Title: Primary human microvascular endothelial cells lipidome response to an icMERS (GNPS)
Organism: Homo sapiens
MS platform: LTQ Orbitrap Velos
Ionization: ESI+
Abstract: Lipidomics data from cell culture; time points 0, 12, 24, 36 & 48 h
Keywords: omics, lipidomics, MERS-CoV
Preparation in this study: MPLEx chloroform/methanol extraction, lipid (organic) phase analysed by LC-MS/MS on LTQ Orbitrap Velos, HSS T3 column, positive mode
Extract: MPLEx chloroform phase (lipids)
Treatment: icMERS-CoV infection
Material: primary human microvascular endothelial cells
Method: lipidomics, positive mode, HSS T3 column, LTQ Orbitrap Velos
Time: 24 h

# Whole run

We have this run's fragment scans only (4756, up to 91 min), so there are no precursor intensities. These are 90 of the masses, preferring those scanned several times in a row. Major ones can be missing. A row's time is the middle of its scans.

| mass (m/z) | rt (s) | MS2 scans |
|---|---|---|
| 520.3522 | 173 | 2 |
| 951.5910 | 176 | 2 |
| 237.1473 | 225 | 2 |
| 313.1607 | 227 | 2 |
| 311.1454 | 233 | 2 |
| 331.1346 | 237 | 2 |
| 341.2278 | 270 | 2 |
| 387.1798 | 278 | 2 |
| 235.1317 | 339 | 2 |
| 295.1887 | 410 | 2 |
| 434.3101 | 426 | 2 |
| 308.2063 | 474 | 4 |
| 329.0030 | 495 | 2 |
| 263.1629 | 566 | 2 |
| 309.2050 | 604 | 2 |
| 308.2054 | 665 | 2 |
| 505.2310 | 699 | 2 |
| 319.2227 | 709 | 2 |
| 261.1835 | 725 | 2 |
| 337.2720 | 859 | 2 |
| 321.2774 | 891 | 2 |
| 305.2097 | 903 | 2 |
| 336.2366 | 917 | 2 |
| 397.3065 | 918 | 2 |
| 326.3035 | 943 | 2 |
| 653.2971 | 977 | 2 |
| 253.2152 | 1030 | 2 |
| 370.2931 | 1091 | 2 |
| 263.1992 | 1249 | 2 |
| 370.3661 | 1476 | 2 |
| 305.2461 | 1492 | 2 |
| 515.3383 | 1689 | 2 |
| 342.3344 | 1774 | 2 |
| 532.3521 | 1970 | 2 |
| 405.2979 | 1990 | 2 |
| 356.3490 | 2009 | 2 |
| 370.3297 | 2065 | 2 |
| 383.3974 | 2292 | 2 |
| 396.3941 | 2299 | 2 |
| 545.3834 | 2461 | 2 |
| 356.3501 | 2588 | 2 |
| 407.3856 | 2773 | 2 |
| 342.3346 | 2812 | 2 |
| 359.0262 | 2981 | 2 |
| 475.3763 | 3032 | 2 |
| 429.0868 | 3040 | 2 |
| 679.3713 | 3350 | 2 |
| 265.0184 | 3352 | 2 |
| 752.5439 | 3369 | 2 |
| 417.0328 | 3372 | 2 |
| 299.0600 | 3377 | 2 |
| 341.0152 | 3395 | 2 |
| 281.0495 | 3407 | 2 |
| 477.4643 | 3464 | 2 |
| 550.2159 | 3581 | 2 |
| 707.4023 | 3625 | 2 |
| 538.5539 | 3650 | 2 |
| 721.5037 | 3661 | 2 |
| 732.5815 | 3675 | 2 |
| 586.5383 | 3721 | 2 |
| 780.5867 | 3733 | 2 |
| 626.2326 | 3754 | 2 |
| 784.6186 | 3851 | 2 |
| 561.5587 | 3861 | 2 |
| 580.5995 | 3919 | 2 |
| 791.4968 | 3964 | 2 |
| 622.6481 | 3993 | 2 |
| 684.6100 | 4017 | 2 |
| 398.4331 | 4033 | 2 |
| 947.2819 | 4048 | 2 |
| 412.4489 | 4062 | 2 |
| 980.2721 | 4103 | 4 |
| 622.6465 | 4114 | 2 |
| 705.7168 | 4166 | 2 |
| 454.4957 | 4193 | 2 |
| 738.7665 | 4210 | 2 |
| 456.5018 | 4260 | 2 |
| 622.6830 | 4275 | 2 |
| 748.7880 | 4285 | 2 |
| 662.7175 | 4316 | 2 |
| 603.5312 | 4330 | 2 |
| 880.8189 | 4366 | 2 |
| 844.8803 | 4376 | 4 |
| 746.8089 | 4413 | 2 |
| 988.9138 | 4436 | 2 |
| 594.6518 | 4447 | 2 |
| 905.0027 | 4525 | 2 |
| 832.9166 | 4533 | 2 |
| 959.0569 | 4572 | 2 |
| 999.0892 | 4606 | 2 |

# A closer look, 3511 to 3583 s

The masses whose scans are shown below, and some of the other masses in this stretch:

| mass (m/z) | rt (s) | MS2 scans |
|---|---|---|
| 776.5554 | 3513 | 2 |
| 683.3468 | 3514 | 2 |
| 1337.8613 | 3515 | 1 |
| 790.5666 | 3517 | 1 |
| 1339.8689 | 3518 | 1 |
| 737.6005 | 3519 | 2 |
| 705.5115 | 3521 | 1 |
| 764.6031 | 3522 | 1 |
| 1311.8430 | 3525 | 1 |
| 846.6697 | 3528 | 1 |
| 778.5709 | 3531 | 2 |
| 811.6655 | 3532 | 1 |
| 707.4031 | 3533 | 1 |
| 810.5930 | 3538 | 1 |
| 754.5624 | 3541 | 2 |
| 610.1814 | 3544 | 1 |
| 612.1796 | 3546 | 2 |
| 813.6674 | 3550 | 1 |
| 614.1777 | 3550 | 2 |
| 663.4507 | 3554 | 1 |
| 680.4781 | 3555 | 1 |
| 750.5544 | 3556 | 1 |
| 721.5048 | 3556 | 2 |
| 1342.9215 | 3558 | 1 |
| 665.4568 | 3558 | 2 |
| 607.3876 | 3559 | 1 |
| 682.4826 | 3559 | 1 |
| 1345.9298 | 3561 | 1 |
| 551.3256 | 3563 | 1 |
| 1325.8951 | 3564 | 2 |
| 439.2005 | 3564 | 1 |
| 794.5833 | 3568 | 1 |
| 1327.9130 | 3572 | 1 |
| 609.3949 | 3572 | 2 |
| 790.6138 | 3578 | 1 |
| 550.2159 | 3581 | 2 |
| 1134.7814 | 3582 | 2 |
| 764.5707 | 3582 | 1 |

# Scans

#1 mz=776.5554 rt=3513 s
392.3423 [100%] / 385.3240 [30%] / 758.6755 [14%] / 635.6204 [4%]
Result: The ion is C45H79NO7P+. Likely class: Glycerophospholipids. A better scan would help confirm this.

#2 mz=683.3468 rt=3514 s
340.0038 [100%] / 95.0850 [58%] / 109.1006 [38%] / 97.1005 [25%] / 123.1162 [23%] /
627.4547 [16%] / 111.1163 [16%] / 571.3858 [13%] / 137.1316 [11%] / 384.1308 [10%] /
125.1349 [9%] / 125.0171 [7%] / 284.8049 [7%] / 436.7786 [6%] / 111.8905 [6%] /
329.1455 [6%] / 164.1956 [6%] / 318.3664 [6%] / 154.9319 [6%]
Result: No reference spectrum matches. No formula scored well. Small ions: 123.1162 C9H15+, 111.1163 C8H15+, 109.1006 C8H13+, 97.1005 C7H13+, 95.0850 C7H11+.

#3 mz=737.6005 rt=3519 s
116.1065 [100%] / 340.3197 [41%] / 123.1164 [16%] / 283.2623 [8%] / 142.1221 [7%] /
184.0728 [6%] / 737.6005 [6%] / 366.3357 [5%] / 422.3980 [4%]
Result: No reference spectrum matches. Tentative formulas, best first: C43H81N2O7+ 0.82. Under C43H81N2O7+: peaks explained: 366.3357 C23H44NO2+, 340.3197 C21H42NO2+, 283.2623 C18H35O2+, 142.1221 C8H16NO+, 123.1164 C9H15+, 116.1065 C6H14NO+.

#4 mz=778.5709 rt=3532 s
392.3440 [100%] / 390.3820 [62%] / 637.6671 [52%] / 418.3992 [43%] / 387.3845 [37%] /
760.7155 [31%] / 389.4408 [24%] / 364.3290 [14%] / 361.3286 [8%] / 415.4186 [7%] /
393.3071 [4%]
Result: A weak lead: PE 40:4, C45H82NO8P, [M+H-H2O]+.

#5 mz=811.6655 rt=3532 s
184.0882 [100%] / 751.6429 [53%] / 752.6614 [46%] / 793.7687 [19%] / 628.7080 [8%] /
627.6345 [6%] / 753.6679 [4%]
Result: A weak lead: SM 42:3;O2, C47H91N2O6P, [M+H]+.

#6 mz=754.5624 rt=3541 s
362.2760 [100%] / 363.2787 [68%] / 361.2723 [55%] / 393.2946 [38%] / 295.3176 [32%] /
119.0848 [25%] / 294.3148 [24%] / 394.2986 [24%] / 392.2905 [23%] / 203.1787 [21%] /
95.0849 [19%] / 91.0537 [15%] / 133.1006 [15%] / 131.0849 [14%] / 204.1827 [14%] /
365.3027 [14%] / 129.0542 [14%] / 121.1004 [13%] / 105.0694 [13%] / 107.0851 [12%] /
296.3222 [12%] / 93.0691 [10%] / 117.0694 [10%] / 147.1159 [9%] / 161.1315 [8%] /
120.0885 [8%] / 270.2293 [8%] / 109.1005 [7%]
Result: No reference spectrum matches. No formula scored well. Small ions: 133.1006 C10H13+, 131.0849 C10H11+, 119.0848 C9H11+, 95.0849 C7H11+, 91.0537 C7H7+.

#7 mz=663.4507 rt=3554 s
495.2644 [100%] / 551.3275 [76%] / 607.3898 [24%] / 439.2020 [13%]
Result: Peaks explained: 551.3275 C34H48O4P+, 495.2644 C30H40O4P+. [M+H]+ of C42H63O4P; probably Tris(2,4-di-tert-butylphenyl)phosphate, CC(C)(C)c1ccc(OP(=O)(Oc2ccc(C(C)(C)C)cc2C(C)(C)C)Oc2ccc(C(C)(C)C)cc2C(C)(C)C)c(C(C)(C)C)c1 or a near isomer. Likely class: Organic phosphoric acids and derivatives.
Candidates for C42H63O4P [M+H]+, with the chance of each: Tris(2,4-di-tert-butylphenyl)phosphate, CC(C)(C)c1ccc(OP(=O)(Oc2ccc(C(C)(C)C)cc2C(C)(C)C)Oc2ccc(C(C)(C)C)cc2C(C)(C)C)c(C(C)(C)C)c1 40% | tris(3,5-ditert-butylphenyl) phosphate, CC(C)(C)c1cc(OP(=O)(Oc2cc(C(C)(C)C)cc(C(C)(C)C)c2)Oc2cc(C(C)(C)C)cc(C(C)(C)C)c2)cc(C(C)(C)C)c1 4% | other 56%

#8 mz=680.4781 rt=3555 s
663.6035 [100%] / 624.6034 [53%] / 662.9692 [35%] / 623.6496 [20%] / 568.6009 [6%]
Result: Tentative composition C42H67NO4P+. This ion alone may not settle the call. Much of the strong signal is not assigned to this ion.

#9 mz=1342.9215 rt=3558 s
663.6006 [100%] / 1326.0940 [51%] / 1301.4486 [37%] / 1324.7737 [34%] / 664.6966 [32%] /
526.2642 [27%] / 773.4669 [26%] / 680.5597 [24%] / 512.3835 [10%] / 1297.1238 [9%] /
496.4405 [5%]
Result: Tentative composition C84H130NO8P2+. This ion alone may not settle the call. Much of the strong signal is not assigned to this ion.

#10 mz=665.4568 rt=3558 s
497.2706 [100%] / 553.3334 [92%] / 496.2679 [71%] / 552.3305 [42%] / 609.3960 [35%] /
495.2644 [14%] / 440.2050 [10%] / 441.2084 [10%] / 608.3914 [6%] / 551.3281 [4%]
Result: Tentative composition C42H64O4P+. What was isolated is the M+2 isotope of that ion.

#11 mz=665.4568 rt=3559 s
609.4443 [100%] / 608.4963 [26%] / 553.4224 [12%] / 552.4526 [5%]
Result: Tentative composition C42H64O4P+. What was isolated is the M+2 isotope of that ion.

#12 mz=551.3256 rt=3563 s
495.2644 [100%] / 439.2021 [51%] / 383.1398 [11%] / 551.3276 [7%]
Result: Assigned product ions: 495.2644 C30H40O4P+, 439.2021 C26H32O4P+. C34H48O4P+; most likely C34H47O4P as [M+H]+. No structure assigned.
Candidates for C34H47O4P [M+H]+, with the chance of each: bis(2,4-ditert-butylphenyl) phenyl phosphate, CC(C)(C)c1ccc(OP(=O)(Oc2ccccc2)Oc2ccc(C(C)(C)C)cc2C(C)(C)C)c(C(C)(C)C)c1 28% | CC(C)(C)c1ccc(OP(=O)(Oc2ccc(C(C)(C)C)cc2)Oc2ccc(C(C)(C)C)cc2C(C)(C)C)cc1 (in silico) 3% | other 69%

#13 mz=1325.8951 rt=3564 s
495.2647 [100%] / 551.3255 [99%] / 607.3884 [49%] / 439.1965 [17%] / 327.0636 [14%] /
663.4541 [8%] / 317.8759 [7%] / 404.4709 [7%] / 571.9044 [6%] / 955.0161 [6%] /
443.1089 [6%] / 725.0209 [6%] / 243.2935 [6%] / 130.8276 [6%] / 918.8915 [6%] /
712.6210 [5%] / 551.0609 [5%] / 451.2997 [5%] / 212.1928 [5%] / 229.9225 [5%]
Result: The ion is C84H127O8P2+. This ion alone may not settle the call. Much of the strong signal is not assigned to this ion.

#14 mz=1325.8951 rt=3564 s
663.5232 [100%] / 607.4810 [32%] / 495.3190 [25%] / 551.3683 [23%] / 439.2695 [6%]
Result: Tentative composition C84H127O8P2+. This ion alone may not settle the call. Much of the strong signal is not assigned to this ion.

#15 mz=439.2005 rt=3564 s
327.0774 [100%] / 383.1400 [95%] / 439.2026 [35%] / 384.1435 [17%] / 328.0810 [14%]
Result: Fragments: 383.1400 C22H24O4P+, 327.0774 C18H16O4P+. C26H32O4P+; most likely C26H31O4P as [M+H]+. No structure assigned.

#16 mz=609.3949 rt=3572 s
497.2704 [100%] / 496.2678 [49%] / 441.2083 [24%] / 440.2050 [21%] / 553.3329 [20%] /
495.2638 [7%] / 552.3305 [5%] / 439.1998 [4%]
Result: Tentative composition C38H56O4P+. What was isolated is the M+2 isotope of that ion.

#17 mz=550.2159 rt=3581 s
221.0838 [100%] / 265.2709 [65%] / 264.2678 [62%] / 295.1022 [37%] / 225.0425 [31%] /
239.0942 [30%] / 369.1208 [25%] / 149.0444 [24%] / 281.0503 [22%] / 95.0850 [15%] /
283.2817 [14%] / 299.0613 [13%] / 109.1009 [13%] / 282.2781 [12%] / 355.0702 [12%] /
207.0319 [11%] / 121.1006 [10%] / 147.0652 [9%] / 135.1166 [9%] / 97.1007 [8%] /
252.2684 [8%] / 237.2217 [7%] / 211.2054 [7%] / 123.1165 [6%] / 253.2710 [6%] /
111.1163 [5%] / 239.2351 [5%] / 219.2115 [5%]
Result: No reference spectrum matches. No formula scored well. Small ions: 135.1166 C10H15+, 121.1006 C9H13+, 109.1009 C8H13+, 97.1007 C7H13+, 95.0850 C7H11+.

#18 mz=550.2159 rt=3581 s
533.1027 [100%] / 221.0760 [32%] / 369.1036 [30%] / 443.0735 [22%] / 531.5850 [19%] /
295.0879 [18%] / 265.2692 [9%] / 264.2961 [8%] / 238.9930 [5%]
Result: Likely siloxane background ion. A better scan would help confirm this.

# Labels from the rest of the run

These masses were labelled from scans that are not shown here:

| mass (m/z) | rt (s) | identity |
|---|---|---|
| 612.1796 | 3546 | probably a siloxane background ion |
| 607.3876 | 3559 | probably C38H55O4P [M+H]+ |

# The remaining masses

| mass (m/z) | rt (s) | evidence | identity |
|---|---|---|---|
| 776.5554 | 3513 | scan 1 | probably C45H79NO7P+ |
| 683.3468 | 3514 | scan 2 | unknown |
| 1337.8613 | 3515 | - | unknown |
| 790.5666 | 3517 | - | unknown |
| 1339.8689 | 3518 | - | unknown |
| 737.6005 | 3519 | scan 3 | unknown |
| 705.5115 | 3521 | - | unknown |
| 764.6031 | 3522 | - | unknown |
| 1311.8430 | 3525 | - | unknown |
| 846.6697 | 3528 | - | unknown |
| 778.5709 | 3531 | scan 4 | tentatively PE 40:4, C45H82NO8P [M+H-H2O]+ |
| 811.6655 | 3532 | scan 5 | tentatively SM 42:3;O2, C47H91N2O6P [M+H]+ |
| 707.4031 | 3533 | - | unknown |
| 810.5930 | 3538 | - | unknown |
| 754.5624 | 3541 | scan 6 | unknown |
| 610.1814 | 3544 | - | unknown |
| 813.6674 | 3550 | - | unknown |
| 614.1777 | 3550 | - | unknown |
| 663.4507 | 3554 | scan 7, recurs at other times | likely Tris(2,4-di-tert-butylphenyl)phosphate or an isomer, C42H63O4P [M+H]+, usually a lab contaminant (perhaps background, or a peak's tail) |
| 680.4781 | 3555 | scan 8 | tentatively C42H67NO4P+ (the spectrum may be mixed) |
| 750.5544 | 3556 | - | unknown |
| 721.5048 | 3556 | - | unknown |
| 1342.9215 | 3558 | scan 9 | tentatively C84H130NO8P2+ (the spectrum may be mixed) |
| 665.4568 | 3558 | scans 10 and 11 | perhaps an isotope peak of C42H64O4P+ |
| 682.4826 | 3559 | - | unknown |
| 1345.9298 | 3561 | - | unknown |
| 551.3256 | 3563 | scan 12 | probably C34H47O4P [M+H]+ |
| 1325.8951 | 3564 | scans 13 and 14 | probably C84H127O8P2+ (the spectrum may be mixed) |
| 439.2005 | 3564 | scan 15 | probably C26H31O4P [M+H]+ |
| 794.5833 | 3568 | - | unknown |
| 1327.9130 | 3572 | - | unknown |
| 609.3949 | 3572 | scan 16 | perhaps an isotope peak of C38H56O4P+ |
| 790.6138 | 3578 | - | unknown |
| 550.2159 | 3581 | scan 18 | probably a siloxane background ion |
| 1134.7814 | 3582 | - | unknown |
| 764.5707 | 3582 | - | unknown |